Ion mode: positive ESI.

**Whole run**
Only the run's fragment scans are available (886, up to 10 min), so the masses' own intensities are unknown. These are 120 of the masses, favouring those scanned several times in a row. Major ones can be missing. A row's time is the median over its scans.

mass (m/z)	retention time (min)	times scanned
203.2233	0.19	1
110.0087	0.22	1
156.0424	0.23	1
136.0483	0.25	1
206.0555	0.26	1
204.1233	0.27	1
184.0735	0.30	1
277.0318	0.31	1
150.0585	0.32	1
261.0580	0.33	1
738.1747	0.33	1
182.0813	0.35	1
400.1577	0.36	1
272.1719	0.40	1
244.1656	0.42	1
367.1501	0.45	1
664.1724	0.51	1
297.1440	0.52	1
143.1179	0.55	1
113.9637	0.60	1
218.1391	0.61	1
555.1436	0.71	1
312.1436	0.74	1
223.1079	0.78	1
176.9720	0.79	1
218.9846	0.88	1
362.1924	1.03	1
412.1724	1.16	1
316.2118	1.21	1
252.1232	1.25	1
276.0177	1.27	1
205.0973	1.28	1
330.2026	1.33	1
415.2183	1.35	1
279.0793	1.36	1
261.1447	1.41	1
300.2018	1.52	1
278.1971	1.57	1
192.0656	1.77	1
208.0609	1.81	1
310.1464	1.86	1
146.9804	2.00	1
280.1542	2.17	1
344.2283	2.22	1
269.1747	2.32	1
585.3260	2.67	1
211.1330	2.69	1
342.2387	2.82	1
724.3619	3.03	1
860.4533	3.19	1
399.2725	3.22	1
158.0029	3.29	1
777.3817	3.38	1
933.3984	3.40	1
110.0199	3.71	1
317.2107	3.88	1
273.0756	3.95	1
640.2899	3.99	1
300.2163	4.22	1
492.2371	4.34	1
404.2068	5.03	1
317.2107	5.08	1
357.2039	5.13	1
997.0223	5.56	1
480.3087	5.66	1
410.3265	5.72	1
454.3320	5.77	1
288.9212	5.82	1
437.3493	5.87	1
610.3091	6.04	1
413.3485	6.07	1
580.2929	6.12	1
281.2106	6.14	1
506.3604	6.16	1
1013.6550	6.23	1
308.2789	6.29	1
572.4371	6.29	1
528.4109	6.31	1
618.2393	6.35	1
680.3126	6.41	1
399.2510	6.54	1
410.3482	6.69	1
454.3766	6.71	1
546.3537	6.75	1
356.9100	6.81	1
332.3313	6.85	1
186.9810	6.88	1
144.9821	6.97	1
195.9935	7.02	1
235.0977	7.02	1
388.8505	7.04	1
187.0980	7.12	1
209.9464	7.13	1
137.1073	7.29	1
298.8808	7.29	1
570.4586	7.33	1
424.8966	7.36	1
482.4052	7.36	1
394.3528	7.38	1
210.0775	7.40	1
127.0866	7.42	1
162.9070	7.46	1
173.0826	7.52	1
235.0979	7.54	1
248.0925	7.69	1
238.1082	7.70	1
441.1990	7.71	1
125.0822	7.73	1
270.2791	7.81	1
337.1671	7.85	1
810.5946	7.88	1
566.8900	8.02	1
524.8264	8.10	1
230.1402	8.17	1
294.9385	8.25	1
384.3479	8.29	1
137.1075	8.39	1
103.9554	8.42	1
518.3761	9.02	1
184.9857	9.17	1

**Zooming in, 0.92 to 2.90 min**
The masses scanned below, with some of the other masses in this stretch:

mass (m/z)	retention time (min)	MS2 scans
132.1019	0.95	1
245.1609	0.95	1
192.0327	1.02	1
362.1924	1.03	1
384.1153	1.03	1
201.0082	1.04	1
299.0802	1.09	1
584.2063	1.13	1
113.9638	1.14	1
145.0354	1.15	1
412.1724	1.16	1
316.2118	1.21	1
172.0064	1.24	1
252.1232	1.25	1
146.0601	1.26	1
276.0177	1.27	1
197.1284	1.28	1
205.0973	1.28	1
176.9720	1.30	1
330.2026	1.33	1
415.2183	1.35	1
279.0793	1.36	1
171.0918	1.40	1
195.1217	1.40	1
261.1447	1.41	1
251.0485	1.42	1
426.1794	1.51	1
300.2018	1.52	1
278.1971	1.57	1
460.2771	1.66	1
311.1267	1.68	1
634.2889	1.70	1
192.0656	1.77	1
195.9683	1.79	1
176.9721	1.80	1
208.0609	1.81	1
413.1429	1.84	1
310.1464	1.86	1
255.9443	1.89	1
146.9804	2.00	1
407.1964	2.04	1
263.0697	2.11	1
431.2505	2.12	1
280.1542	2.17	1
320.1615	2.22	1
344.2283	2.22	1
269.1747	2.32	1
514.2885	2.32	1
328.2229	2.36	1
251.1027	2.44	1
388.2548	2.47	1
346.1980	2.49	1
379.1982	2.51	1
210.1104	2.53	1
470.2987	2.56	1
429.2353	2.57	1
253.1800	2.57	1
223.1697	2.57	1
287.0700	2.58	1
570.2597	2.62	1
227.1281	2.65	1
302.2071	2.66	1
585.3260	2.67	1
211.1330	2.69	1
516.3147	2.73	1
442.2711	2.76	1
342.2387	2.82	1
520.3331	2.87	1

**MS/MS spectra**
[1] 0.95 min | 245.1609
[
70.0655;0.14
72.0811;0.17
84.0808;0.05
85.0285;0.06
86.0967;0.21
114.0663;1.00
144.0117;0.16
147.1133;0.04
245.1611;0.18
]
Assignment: C10H21N4O3+; most likely C10H20N4O3 as [M+H]+. No structure assigned. (p = 0.94). Likely class: Carboxylic acids and derivatives.
Fragment ions: 70.0655 = C4H8N+ (C6H13N3O3 lost); 72.0811 = C4H10N+ (C6H11N3O3 lost); 84.0808 = C5H10N+ (C5H11N3O3 lost); 85.0285 = C4H5O2+ (C6H16N4O lost); 86.0967 = C5H12N+ (C5H9N3O3 lost); 114.0663 = C4H8N3O+ (C6H13NO2 lost); 147.1133 = C6H15N2O2+ (C4H6N2O lost); 245.1611 = C10H21N4O3+ (precursor)
Possible structures for C10H20N4O3 [M+H]+ (probability): CCC(C)C(NC(=O)CN(C)C(=N)N)C(=O)O 0.10; CC(C)CC(NC(=O)CN(C)C(=N)N)C(=O)O 0.10; not listed 0.80

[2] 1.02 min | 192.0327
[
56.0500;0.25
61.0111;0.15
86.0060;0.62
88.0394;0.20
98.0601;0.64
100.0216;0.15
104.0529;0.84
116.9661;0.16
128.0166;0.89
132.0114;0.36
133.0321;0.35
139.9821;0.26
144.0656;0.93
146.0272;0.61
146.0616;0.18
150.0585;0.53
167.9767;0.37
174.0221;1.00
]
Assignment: Best ion formula, uncertain: C6H10NO4S+. (p = 0.90). Likely class: Carboxylic acids and derivatives.
Fragment ions: 56.0500 = C3H6N+ (C3H4O4S lost); 61.0111 = C2H5S+ (C4H5NO4 lost); 86.0060 = C3H4NS+ (C3H6O4 lost); 88.0394 = C3H6NO2+ (C3H4O2S lost); 98.0601 = C5H8NO+ (CH2O3S lost); 100.0216 = C4H6NS+ (C2H4O4 lost); 104.0529 = C4H10NS+ (C2O4 lost); 128.0166 = C5H6NOS+ (CH2O2 + H2O lost); 132.0114 = C4H6NO2S+ (C2H4O2 lost); 133.0321 = C5H9O2S+ (CHNO2 lost); 144.0656 = C6H10NO3+ (OS lost); 146.0272 = C5H8NO2S+ (CH2O2 lost); 174.0221 = C6H8NO3S+ (H2O lost)

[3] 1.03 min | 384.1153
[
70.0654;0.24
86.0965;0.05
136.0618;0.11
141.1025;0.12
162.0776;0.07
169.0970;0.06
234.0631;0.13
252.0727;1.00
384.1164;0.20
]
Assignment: Likely S-N6-succinyladenosine, O=C(O)CC(Nc1ncnc2c1ncn2C1OC(CO)C(O)C1O)C(=O)O (C14H17N5O8, [M+H]+). (p = 0.90).
Fragment ions: 70.0654 = C4H8N+; 86.0965 = C5H12N+; 136.0618 = C5H6N5+ protonated adenine; 141.1025 = C7H13N2O+; 162.0776 = C7H8N5+; 169.0970 = C8H13N2O2+; 234.0631 = C9H8N5O3+ (C5H10O5 lost); 252.0727 = C9H10N5O4+ (piece *n1cnc2c(NC(CC(=O)O)C(=O)O)ncnc21); 384.1164 = C14H18N5O8+ (precursor)
Possible structures for C14H17N5O8 [M+H]+ (probability): S-N6-succinyladenosine, O=C(O)CC(Nc1ncnc2c1ncn2C1OC(CO)C(O)C1O)C(=O)O 0.90; not listed 0.10

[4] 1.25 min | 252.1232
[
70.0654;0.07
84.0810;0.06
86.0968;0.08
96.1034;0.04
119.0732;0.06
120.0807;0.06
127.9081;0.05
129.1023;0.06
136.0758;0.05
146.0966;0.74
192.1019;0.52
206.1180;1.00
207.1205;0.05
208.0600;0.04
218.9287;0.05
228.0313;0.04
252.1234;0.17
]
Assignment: C13H18NO4+; most likely C13H17NO4 as [M+H]+. No structure assigned. (p = 0.97). Likely class: Carboxylic acids and derivatives.
Fragment ions: 70.0654 = C4H8N+ (C9H10O4 lost); 84.0810 = C5H10N+ (C8H8O4 lost); 86.0968 = C5H12N+ (C8H6O4 lost); 120.0807 = C8H10N+ (C5H8O4 lost); 136.0758 = C8H10NO+ (C5H8O3 lost); 146.0966 = C10H12N+ (C3H6O4 lost); 192.1019 = C11H14NO2+ (C2H4O2 lost); 206.1180 = C12H16NO2+ (CH2O2 lost); 208.0600 = C10H10NO4+ (C3H8 lost); 252.1234 = C13H18NO4+ (precursor)
Possible structures for C13H17NO4 [M+H]+ (probability): COC(=O)C(C)NC(Cc1ccccc1)C(=O)O (in silico) 0.10; 1-methyl hydrogen 3-phenyl-2(s),2'(s)-iminodipropionate, COC(=O)C(Cc1ccccc1)NC(C)C(=O)O 0.08; CC(CC(=O)O)NC(Cc1ccccc1)C(=O)O (in silico) 0.04; not listed 0.78

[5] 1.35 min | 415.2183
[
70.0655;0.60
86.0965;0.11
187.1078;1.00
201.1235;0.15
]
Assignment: C18H31N4O7+; most likely C18H30N4O7 as [M+H]+. No structure assigned. (p = 0.96).
Fragment ions: 70.0655 = C4H8N+; 86.0965 = C5H12N+; 187.1078 = C8H15N2O3+; 201.1235 = C9H17N2O3+

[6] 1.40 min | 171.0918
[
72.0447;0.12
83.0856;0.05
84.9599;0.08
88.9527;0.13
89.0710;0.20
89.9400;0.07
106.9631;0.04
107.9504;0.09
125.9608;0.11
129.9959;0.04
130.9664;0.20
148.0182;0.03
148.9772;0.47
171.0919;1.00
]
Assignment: By mass alone: 83.0856 C6H11+. Formula: undetermined. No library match.

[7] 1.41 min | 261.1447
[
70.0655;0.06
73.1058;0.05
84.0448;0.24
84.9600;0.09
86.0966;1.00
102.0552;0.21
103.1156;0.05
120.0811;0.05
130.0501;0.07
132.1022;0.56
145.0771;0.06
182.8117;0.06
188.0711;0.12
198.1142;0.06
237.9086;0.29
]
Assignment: Tentatively gamma-Glutamylleucine, CC(C)CC(NC(=O)CCC(N)C(=O)O)C(=O)O or a related isomer (C11H20N2O5, [M+H]+). (p = 0.55). Likely class: Carboxylic acids and derivatives.
Fragment ions: 70.0655 = C4H8N+ (C7H13NO5 lost); 84.0448 = C4H6NO+ (C7H15NO4 lost); 86.0966 = C5H12N+ (C6H9NO5 lost); 102.0552 = C4H8NO2+ (C7H13NO3 lost); 120.0811 = C8H10N+; 130.0501 = C5H8NO3+ (C6H13NO2 lost); 132.1022 = C6H14NO2+ (C5H7NO3 lost); 145.0771 = C9H9N2+

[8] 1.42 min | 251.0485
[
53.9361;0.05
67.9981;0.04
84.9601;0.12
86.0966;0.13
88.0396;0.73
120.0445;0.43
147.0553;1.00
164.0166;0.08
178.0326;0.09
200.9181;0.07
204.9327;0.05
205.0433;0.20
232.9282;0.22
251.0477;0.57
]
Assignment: C11H11N2O3S+; most likely C11H10N2O3S as [M+H]+. No structure assigned. (p = 0.95).
Fragment ions: 88.0396 = C3H6NO2+ (C8H5NOS lost); 120.0445 = C7H6NO+ (C4H5NO2S lost); 147.0553 = C8H7N2O+ (C3H4O2S lost); 164.0166 = C8H6NOS+ (C3H5NO2 lost); 178.0326 = C9H8NOS+ (C2H3NO2 lost); 205.0433 = C10H9N2OS+ (CH2O2 lost); 251.0477 = C11H11N2O3S+ (precursor)
Possible structures for C11H10N2O3S [M+H]+ (probability): O=C(O)C1CSC2(N1)C(=O)Nc1ccccc12 0.26; O=C(O)C1CSC2Nc3ccccc3C(=O)N21 (in silico) 0.09; not listed 0.65

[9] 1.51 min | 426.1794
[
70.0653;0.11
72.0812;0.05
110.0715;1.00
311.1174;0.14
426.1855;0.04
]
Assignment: C18H28N5O5S+; most likely C18H27N5O5S as [M+H]+. No structure assigned. (p = 0.95). Likely class: Carboxylic acids and derivatives.
Fragment ions: 70.0653 = C4H8N+; 72.0812 = C4H10N+; 110.0715 = C5H8N3+; 311.1174 = C13H19N4O3S+ (C5H9NO2 lost); 426.1855 = C18H28N5O5S+ (precursor)
Possible structures for C18H27N5O5S [M+H]+ (probability): CSCCC(NC(C)=O)C(=O)NC(Cc1cnc[nH]1)C(=O)N1CCCC1C(=O)O (in silico) 0.22; not listed 0.78

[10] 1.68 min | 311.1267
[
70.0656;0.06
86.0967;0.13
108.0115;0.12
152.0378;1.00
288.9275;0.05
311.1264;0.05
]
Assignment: C11H23N2O6S+; most likely C11H22N2O6S as [M+H]+. No structure assigned. (p = 0.97). Likely class: Carboxylic acids and derivatives.
Fragment ions: 70.0656 = C4H8N+; 86.0967 = C5H12N+; 108.0115 = C2H6NO2S+; 152.0378 = C4H10NO3S+ (C7H13NO3 lost); 311.1264 = C11H23N2O6S+ (precursor)

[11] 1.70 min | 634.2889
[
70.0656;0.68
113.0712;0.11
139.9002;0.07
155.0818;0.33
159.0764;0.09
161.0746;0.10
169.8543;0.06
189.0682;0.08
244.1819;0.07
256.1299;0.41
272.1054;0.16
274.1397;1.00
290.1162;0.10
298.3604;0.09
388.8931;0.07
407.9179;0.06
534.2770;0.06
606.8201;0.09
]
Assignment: By mass alone: 159.0764 C6H11N2O3+, 155.0818 C7H11N2O2+, 113.0712 C5H9N2O+, 70.0656 C4H8N+. Commonly read as 70.0656 (proline immonium), though other structures fit. Formula: undetermined. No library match.

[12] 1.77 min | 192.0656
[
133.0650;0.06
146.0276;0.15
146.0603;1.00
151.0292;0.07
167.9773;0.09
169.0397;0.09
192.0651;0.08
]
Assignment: Best ion formula, uncertain: C10H10NO3+. This ion alone may not settle the call. (p = 0.79).
Fragment ions: 133.0650 = C9H9O+ (CHNO2 lost); 146.0603 = C9H8NO+ (CH2O2 lost); 192.0651 = C10H10NO3+ (precursor)

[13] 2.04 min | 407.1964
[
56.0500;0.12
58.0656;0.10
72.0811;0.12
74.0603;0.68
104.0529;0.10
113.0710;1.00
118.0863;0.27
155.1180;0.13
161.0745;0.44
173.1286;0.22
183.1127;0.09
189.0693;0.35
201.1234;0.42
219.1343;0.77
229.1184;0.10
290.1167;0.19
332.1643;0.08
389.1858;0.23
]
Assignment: C16H31N4O6S+; most likely C16H30N4O6S as [M+H]+. No structure assigned. (p = 0.99).
Fragment ions: 56.0500 = C3H6N+; 58.0656 = C3H8N+; 72.0811 = C4H10N+; 74.0603 = C3H8NO+; 104.0529 = C4H10NS+; 113.0710 = C5H9N2O+; 118.0863 = C5H12NO2+; 155.1180 = C8H15N2O+; 161.0745 = C6H13N2OS+; 173.1286 = C8H17N2O2+; 183.1127 = C9H15N2O2+; 201.1234 = C9H17N2O3+; 219.1343 = C9H19N2O4+ (C7H12N2O2S lost); 229.1184 = C10H17N2O4+ (C6H14N2O2S lost); 290.1167 = C11H20N3O4S+ (C5H11NO2 lost); 332.1643 = C14H26N3O4S+ (C2H5NO2 lost); 389.1858 = C16H29N4O5S+ (H2O lost)
Possible structures for C16H30N4O6S [M+H]+ (probability): CSCCC(NC(=O)CN)C(=O)NC(C(=O)NC(C(=O)O)C(C)C)C(C)O (in silico) 0.20; not listed 0.80

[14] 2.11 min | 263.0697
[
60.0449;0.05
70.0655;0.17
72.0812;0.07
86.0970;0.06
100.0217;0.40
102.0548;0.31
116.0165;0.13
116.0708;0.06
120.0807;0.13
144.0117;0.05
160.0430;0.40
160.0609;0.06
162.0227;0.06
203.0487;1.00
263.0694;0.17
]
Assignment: C9H15N2O5S+; most likely C9H14N2O5S as [M+H]+. No structure assigned. (p = 0.93). Likely class: Carboxylic acids and derivatives.
Fragment ions: 60.0449 = C2H6NO+; 70.0655 = C4H8N+ (C5H7NO5S lost); 72.0812 = C4H10N+ (C5H5NO5S lost); 86.0970 = C5H12N+ (C4H3NO5S lost); 100.0217 = C4H6NS+ (C5H9NO5 lost); 102.0548 = C4H8NO2+ (C5H7NO3S lost); 116.0165 = C4H6NOS+ (C5H9NO4 lost); 116.0708 = C5H10NO2+ (C4H5NO3S lost); 120.0807 = C8H10N+ (CH5NO5S lost); 144.0117 = C5H6NO2S+ (C4H9NO3 lost); 160.0430 = C6H10NO2S+ (C3H5NO3 lost); 160.0609 = C6H10NO4+ (C3H5NOS lost); 162.0227 = C5H8NO3S+ (C4H7NO2 lost); 203.0487 = C7H11N2O3S+ (C2H4O2 lost); 263.0694 = C9H15N2O5S+ (precursor)

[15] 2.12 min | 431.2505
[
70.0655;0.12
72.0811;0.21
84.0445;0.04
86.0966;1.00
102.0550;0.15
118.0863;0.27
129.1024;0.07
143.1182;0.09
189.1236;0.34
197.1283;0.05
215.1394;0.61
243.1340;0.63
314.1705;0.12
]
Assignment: C19H35N4O7+; most likely C19H34N4O7 as [M+H]+. No structure assigned. (p = 0.97).
Fragment ions: 70.0655 = C4H8N+; 72.0811 = C4H10N+; 84.0445 = C4H6NO+; 86.0966 = C5H12N+; 102.0550 = C4H8NO2+; 118.0863 = C5H12NO2+; 129.1024 = C6H13N2O+; 143.1182 = C7H15N2O+; 189.1236 = C8H17N2O3+; 197.1283 = C10H17N2O2+; 215.1394 = C10H19N2O3+; 243.1340 = C11H19N2O4+ (C8H16N2O3 lost); 314.1705 = C14H24N3O5+ (C5H11NO2 lost)
Possible structures for C19H34N4O7 [M+H]+ (probability): CC(C)CC(N)C(=O)NC(CCC(=O)O)C(=O)NC(C)C(=O)NC(C(=O)O)C(C)C (in silico) 0.11; not listed 0.89

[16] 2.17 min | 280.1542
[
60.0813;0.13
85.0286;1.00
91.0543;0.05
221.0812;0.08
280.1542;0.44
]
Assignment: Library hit: Phenylacetyl-carnitine; C15H22NO4; [M]+; C[N+](C)(C)CC(CC(=O)O)OC(=O)Cc1ccccc1.
Fragment ions: 60.0813 = C3H10N+ protonated trimethylamine; 85.0286 = C4H5O2+ acylcarnitine marker; 91.0543 = C7H7+ benzyl/tropylium; 221.0812 = C12H13O4+ (piece *CC(CC(=O)O)OC(=O)Cc1ccccc1); 280.1542 = C15H22NO4+ (precursor)

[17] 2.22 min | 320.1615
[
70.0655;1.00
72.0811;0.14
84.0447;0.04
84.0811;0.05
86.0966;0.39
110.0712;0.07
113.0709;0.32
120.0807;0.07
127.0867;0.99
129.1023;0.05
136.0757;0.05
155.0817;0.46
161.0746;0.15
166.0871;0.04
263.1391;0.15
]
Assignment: Tentatively Gly-Phe-Pro, NCC(=O)NC(Cc1ccccc1)C(=O)N1CCCC1C(=O)O or a related isomer (C16H21N3O4, [M+H]+). (p = 0.51).
Fragment ions: 70.0655 = C4H8N+; 72.0811 = C4H10N+; 84.0447 = C4H6NO+; 84.0811 = C5H10N+; 86.0966 = C5H12N+; 110.0712 = C5H8N3+; 113.0709 = C5H9N2O+; 120.0807 = C8H10N+; 127.0867 = C6H11N2O+ (C10H11NO3 lost); 129.1023 = C6H13N2O+ (C10H9NO3 lost); 136.0757 = C8H10NO+ (C8H12N2O3 lost); 155.0817 = C7H11N2O2+ (C9H11NO2 lost); 166.0871 = C9H12NO2+ (C7H10N2O2 lost); 263.1391 = C14H19N2O3+ (C2H3NO lost)
Possible structures for C16H21N3O4 [M+H]+ (probability): Gly-Phe-Pro, NCC(=O)NC(Cc1ccccc1)C(=O)N1CCCC1C(=O)O 0.34; Gly-Pro-Phe, NCC(=O)N1CCCC1C(=O)NC(Cc1ccccc1)C(=O)O 0.15; not listed 0.51

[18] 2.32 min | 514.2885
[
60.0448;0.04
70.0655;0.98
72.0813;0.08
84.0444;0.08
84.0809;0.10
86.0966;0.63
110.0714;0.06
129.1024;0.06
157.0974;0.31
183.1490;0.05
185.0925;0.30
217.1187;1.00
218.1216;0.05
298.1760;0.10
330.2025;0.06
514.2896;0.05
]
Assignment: C23H40N5O8+; most likely C23H39N5O8 as [M+H]+. No structure assigned. (p = 0.97). Likely class: Polypeptides.
Fragment ions: 60.0448 = C2H6NO+; 70.0655 = C4H8N+; 72.0813 = C4H10N+; 84.0444 = C4H6NO+; 84.0809 = C5H10N+; 86.0966 = C5H12N+; 110.0714 = C5H8N3+; 129.1024 = C6H13N2O+; 157.0974 = C7H13N2O2+; 183.1490 = C10H19N2O+; 185.0925 = C8H13N2O3+; 217.1187 = C9H17N2O4+; 298.1760 = C14H24N3O4+; 330.2025 = C15H28N3O5+ (C8H12N2O3 lost); 514.2896 = C23H40N5O8+ (precursor)

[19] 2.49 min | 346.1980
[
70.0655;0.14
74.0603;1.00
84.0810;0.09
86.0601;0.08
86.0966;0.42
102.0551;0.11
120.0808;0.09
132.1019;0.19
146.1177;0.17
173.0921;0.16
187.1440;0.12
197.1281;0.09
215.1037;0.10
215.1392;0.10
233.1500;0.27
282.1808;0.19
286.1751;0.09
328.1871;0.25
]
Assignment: C15H28N3O6+; most likely C15H27N3O6 as [M+H]+. No structure assigned. (p = 0.95). Likely class: Carboxylic acids and derivatives.
Fragment ions: 70.0655 = C4H8N+; 74.0603 = C3H8NO+; 84.0810 = C5H10N+; 86.0601 = C4H8NO+; 86.0966 = C5H12N+; 102.0551 = C4H8NO2+; 120.0808 = C8H10N+; 132.1019 = C6H14NO2+; 146.1177 = C7H16NO2+; 173.0921 = C7H13N2O3+ (C8H15NO3 lost); 187.1440 = C9H19N2O2+ (C6H9NO4 lost); 197.1281 = C10H17N2O2+ (C5H11NO4 lost); 215.1037 = C9H15N2O4+ (C6H13NO2 lost); 215.1392 = C10H19N2O3+ (C5H9NO3 lost); 233.1500 = C10H21N2O4+ (C5H7NO2 lost); 282.1808 = C14H24N3O3+ (CH2O2 + H2O lost); 328.1871 = C15H26N3O5+ (H2O lost)

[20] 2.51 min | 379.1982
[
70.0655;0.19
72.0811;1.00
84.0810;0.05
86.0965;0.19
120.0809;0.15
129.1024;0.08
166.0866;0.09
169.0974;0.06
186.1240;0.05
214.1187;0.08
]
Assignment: Tentatively Val-Asn-Phe, CC(C)C(N)C(=O)NC(CC(N)=O)C(=O)NC(Cc1ccccc1)C(=O)O or a related isomer (C18H26N4O5, [M+H]+). (p = 0.62).
Fragment ions: 70.0655 = C4H8N+; 72.0811 = C4H10N+; 84.0810 = C5H10N+; 86.0965 = C5H12N+; 120.0809 = C8H10N+; 129.1024 = C6H13N2O+; 166.0866 = C9H12NO2+; 169.0974 = C8H13N2O2+; 186.1240 = C8H16N3O2+ (C10H11NO3 lost); 214.1187 = C9H16N3O3+ (C9H11NO2 lost)

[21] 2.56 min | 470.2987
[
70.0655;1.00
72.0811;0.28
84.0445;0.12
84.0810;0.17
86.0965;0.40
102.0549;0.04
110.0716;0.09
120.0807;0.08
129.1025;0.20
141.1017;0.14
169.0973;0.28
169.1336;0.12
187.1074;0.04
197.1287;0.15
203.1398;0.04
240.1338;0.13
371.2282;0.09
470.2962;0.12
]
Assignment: C22H40N5O6+; most likely C22H39N5O6 as [M+H]+. No structure assigned. (p = 0.98). Likely class: Polypeptides.
Fragment ions: 70.0655 = C4H8N+; 72.0811 = C4H10N+; 84.0445 = C4H6NO+; 84.0810 = C5H10N+; 86.0965 = C5H12N+; 102.0549 = C4H8NO2+; 110.0716 = C5H8N3+; 120.0807 = C8H10N+; 129.1025 = C6H13N2O+; 141.1017 = C7H13N2O+; 169.0973 = C8H13N2O2+; 169.1336 = C9H17N2O+; 187.1074 = C8H15N2O3+; 197.1287 = C10H17N2O2+; 203.1398 = C9H19N2O3+; 240.1338 = C11H18N3O3+; 371.2282 = C17H31N4O5+ (C5H9NO lost); 470.2962 = C22H40N5O6+ (precursor)

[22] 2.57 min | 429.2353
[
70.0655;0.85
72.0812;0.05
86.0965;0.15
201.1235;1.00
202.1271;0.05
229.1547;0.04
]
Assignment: By mass alone: 86.0965 C5H12N+, 72.0812 C4H10N+, 70.0655 C4H8N+. Commonly read as 86.0965 (leucine or isoleucine immonium), 70.0655 (proline immonium), though other structures fit. Candidate ion formulas, none certain: C19H33N4O7+ 0.16. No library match.

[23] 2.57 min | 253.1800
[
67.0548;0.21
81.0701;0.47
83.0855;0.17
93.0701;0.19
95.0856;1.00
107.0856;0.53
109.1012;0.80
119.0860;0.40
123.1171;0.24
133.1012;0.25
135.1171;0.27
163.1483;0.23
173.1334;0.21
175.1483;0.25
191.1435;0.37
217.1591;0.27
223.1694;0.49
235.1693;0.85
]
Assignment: C15H25O3+; most likely C15H24O3 as [M+H]+. No structure assigned. (p = 0.87).
Fragment ions: 67.0548 = C5H7+ (C10H18O3 lost); 81.0701 = C6H9+ (C9H16O3 lost); 83.0855 = C6H11+ (C9H14O3 lost); 93.0701 = C7H9+ (C8H16O3 lost); 95.0856 = C7H11+ (C8H14O3 lost); 107.0856 = C8H11+ (C7H14O3 lost); 109.1012 = C8H13+ (C7H12O3 lost); 119.0860 = C9H11+ (C6H14O3 lost); 123.1171 = C9H15+ (C6H10O3 lost); 133.1012 = C10H13+ (C5H12O3 lost); 135.1171 = C10H15+ (C5H10O3 lost); 163.1483 = C12H19+ (C3H6O3 lost); 173.1334 = C13H17+; 175.1483 = C13H19+ (C2H6O3 lost); 191.1435 = C13H19O+ (C2H6O2 lost); 217.1591 = C15H21O+ (2 H2O lost); 223.1694 = C14H23O2+ (CH2O lost); 235.1693 = C15H23O2+ (H2O lost)

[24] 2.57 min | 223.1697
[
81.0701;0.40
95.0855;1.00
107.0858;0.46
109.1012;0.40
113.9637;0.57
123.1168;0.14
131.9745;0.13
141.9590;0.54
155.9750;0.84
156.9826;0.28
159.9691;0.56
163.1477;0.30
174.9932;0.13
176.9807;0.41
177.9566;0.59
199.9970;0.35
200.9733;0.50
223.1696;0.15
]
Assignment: Best ion formula, uncertain: C14H23O2+. Much of the strong signal is not assigned to this ion.

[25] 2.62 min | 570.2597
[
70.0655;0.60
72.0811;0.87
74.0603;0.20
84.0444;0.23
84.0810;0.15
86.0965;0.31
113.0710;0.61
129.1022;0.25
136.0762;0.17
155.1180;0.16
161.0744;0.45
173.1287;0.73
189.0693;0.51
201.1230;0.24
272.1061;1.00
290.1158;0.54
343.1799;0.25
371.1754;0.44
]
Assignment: C25H40N5O8S+; most likely C25H39N5O8S as [M+H]+. No structure assigned. (p = 0.98). Likely class: Carboxylic acids and derivatives.
Fragment ions: 70.0655 = C4H8N+; 72.0811 = C4H10N+; 74.0603 = C3H8NO+; 84.0444 = C4H6NO+; 84.0810 = C5H10N+; 86.0965 = C5H12N+; 113.0710 = C5H9N2O+; 129.1022 = C6H13N2O+; 136.0762 = C8H10NO+; 155.1180 = C8H15N2O+; 161.0744 = C6H13N2OS+; 173.1287 = C8H17N2O2+; 201.1230 = C9H17N2O3+; 272.1061 = C11H18N3O3S+
Possible structures for C25H39N5O8S [M+H]+ (probability): CSCCC(NC(=O)CN)C(=O)NC(C(=O)NC(C(=O)NC(Cc1ccc(O)cc1)C(=O)O)C(C)C)C(C)O (in silico) 0.19; not listed 0.81

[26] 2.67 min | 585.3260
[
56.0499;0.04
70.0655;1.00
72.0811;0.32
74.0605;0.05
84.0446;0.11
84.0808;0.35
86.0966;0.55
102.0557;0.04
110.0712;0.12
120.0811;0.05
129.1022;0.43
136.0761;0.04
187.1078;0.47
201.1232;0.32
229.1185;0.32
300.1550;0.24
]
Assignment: Best ion formula, uncertain: C26H45N6O9+. (p = 0.75). Likely class: Polypeptides.
Fragment ions: 56.0499 = C3H6N+; 70.0655 = C4H8N+; 72.0811 = C4H10N+; 74.0605 = C3H8NO+; 84.0446 = C4H6NO+; 84.0808 = C5H10N+; 86.0966 = C5H12N+; 102.0557 = C4H8NO2+; 110.0712 = C5H8N3+; 120.0811 = C8H10N+; 129.1022 = C6H13N2O+; 136.0761 = C8H10NO+; 187.1078 = C8H15N2O3+; 201.1232 = C9H17N2O3+; 229.1185 = C10H17N2O4+; 300.1550 = C13H22N3O5+
Possible structures for C26H44N6O9 [M+H]+ (probability): CCC(C)C(NC(=O)C(N)CC(=O)O)C(=O)NC(C)C(=O)NC(C(=O)N1CCCC1C(=O)NC(C)C(=O)O)C(C)C (in silico) 0.11; not listed 0.89

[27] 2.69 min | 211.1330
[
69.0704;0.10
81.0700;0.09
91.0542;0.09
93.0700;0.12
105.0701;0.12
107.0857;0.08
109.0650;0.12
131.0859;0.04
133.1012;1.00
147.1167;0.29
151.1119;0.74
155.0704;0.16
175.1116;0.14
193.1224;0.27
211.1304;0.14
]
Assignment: C12H18O3, seen as [M+H]+. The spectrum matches Jasmonic acid, CCC=CCC1C(=O)CCC1CC(=O)O (MSI level 2). Compound class: Lipids and lipid-like molecules / Fatty Acyls.
Fragment ions: 69.0704 = C5H9+ (piece *CC=CCC); 81.0700 = C6H9+ (C6H10O3 lost); 91.0542 = C7H7+ (C5H12O3 lost); 93.0700 = C7H9+ (C5H10O3 lost); 105.0701 = C8H9+ (C4H10O3 lost); 107.0857 = C8H11+ (C4H8O3 lost); 109.0650 = C7H9O+ (C5H10O2 lost); 131.0859 = C10H11+; 133.1012 = C10H13+ (C2H6O3 lost); 147.1167 = C11H15+ (CH2O2 + H2O lost); 151.1119 = C10H15O+ (piece *C1CCC(=O)C1CC=CCC); 155.0704 = C8H11O3+ (piece *CC1C(=O)CCC1CC(=O)O); 175.1116 = C12H15O+ (2 H2O lost); 193.1224 = C12H17O2+ (H2O lost)

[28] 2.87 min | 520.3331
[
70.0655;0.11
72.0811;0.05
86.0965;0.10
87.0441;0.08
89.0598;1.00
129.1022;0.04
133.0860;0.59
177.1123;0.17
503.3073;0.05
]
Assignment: The ion is C22H50NO12+. (p = 0.98). Likely class: Organooxygen compounds.
Fragment ions: 87.0441 = C4H7O2+; 89.0598 = C4H9O2+; 133.0860 = C6H13O3+; 177.1123 = C8H17O4+; 503.3073 = C22H47O12+ (NH3 lost)

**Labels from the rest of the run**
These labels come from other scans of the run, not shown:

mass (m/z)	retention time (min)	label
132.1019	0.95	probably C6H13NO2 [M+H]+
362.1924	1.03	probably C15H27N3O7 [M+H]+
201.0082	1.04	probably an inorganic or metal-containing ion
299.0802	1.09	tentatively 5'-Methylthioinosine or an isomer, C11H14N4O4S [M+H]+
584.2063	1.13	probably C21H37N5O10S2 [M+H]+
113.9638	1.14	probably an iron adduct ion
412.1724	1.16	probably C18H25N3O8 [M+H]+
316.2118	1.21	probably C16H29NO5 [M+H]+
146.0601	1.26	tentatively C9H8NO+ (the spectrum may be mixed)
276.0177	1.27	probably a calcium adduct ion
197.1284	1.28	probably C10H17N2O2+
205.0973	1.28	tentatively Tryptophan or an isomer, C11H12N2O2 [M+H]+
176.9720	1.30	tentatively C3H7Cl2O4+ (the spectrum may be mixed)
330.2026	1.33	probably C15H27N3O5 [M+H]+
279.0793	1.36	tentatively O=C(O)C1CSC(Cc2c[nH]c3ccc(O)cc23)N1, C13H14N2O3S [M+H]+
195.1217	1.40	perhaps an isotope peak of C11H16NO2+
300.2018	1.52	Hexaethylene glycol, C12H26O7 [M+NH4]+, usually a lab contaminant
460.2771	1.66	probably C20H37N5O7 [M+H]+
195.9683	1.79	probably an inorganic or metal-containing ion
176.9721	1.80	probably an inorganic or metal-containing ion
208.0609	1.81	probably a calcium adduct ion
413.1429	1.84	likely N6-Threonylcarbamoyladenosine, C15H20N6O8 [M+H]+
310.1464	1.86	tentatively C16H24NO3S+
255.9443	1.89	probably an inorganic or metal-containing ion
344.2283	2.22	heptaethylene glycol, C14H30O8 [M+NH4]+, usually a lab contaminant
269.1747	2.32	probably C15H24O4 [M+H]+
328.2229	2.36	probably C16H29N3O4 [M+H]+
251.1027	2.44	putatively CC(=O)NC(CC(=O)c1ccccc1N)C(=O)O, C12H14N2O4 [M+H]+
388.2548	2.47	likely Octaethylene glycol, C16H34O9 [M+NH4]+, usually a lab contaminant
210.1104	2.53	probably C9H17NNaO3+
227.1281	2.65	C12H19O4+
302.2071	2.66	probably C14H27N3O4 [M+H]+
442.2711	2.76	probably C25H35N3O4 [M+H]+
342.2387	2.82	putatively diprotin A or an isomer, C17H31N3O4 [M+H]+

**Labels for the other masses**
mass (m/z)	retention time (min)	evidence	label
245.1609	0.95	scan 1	probably C10H20N4O3 [M+H]+
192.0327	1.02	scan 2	tentatively C6H10NO4S+
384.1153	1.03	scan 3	likely S-N6-succinyladenosine, C14H17N5O8 [M+H]+
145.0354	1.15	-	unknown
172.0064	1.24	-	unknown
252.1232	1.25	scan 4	probably C13H17NO4 [M+H]+
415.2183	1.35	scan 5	probably C18H30N4O7 [M+H]+
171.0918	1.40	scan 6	unknown
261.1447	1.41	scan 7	tentatively gamma-Glutamylleucine or an isomer, C11H20N2O5 [M+H]+
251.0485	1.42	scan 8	probably C11H10N2O3S [M+H]+
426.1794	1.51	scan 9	probably C18H27N5O5S [M+H]+
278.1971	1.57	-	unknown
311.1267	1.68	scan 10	probably C11H22N2O6S [M+H]+
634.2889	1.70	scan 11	unknown
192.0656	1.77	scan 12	tentatively C10H10NO3+
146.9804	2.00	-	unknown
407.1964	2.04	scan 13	probably C16H30N4O6S [M+H]+
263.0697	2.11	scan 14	probably C9H14N2O5S [M+H]+
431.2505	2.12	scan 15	probably C19H34N4O7 [M+H]+
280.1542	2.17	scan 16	putatively Phenylacetyl-carnitine, C15H22NO4 [M]+
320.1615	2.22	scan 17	tentatively Gly-Phe-Pro or an isomer, C16H21N3O4 [M+H]+
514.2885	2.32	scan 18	probably C23H39N5O8 [M+H]+
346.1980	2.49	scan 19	probably C15H27N3O6 [M+H]+
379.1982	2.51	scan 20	tentatively Val-Asn-Phe or an isomer, C18H26N4O5 [M+H]+
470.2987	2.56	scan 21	probably C22H39N5O6 [M+H]+
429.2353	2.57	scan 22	unknown
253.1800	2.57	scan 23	probably C15H24O3 [M+H]+
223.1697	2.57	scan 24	tentatively C14H23O2+ (the spectrum may be mixed)
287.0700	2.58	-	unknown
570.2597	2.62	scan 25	probably C25H39N5O8S [M+H]+
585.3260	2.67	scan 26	tentatively C26H45N6O9+
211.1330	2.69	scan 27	putatively Jasmonic acid, C12H18O3 [M+H]+
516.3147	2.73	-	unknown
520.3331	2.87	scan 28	C22H50NO12+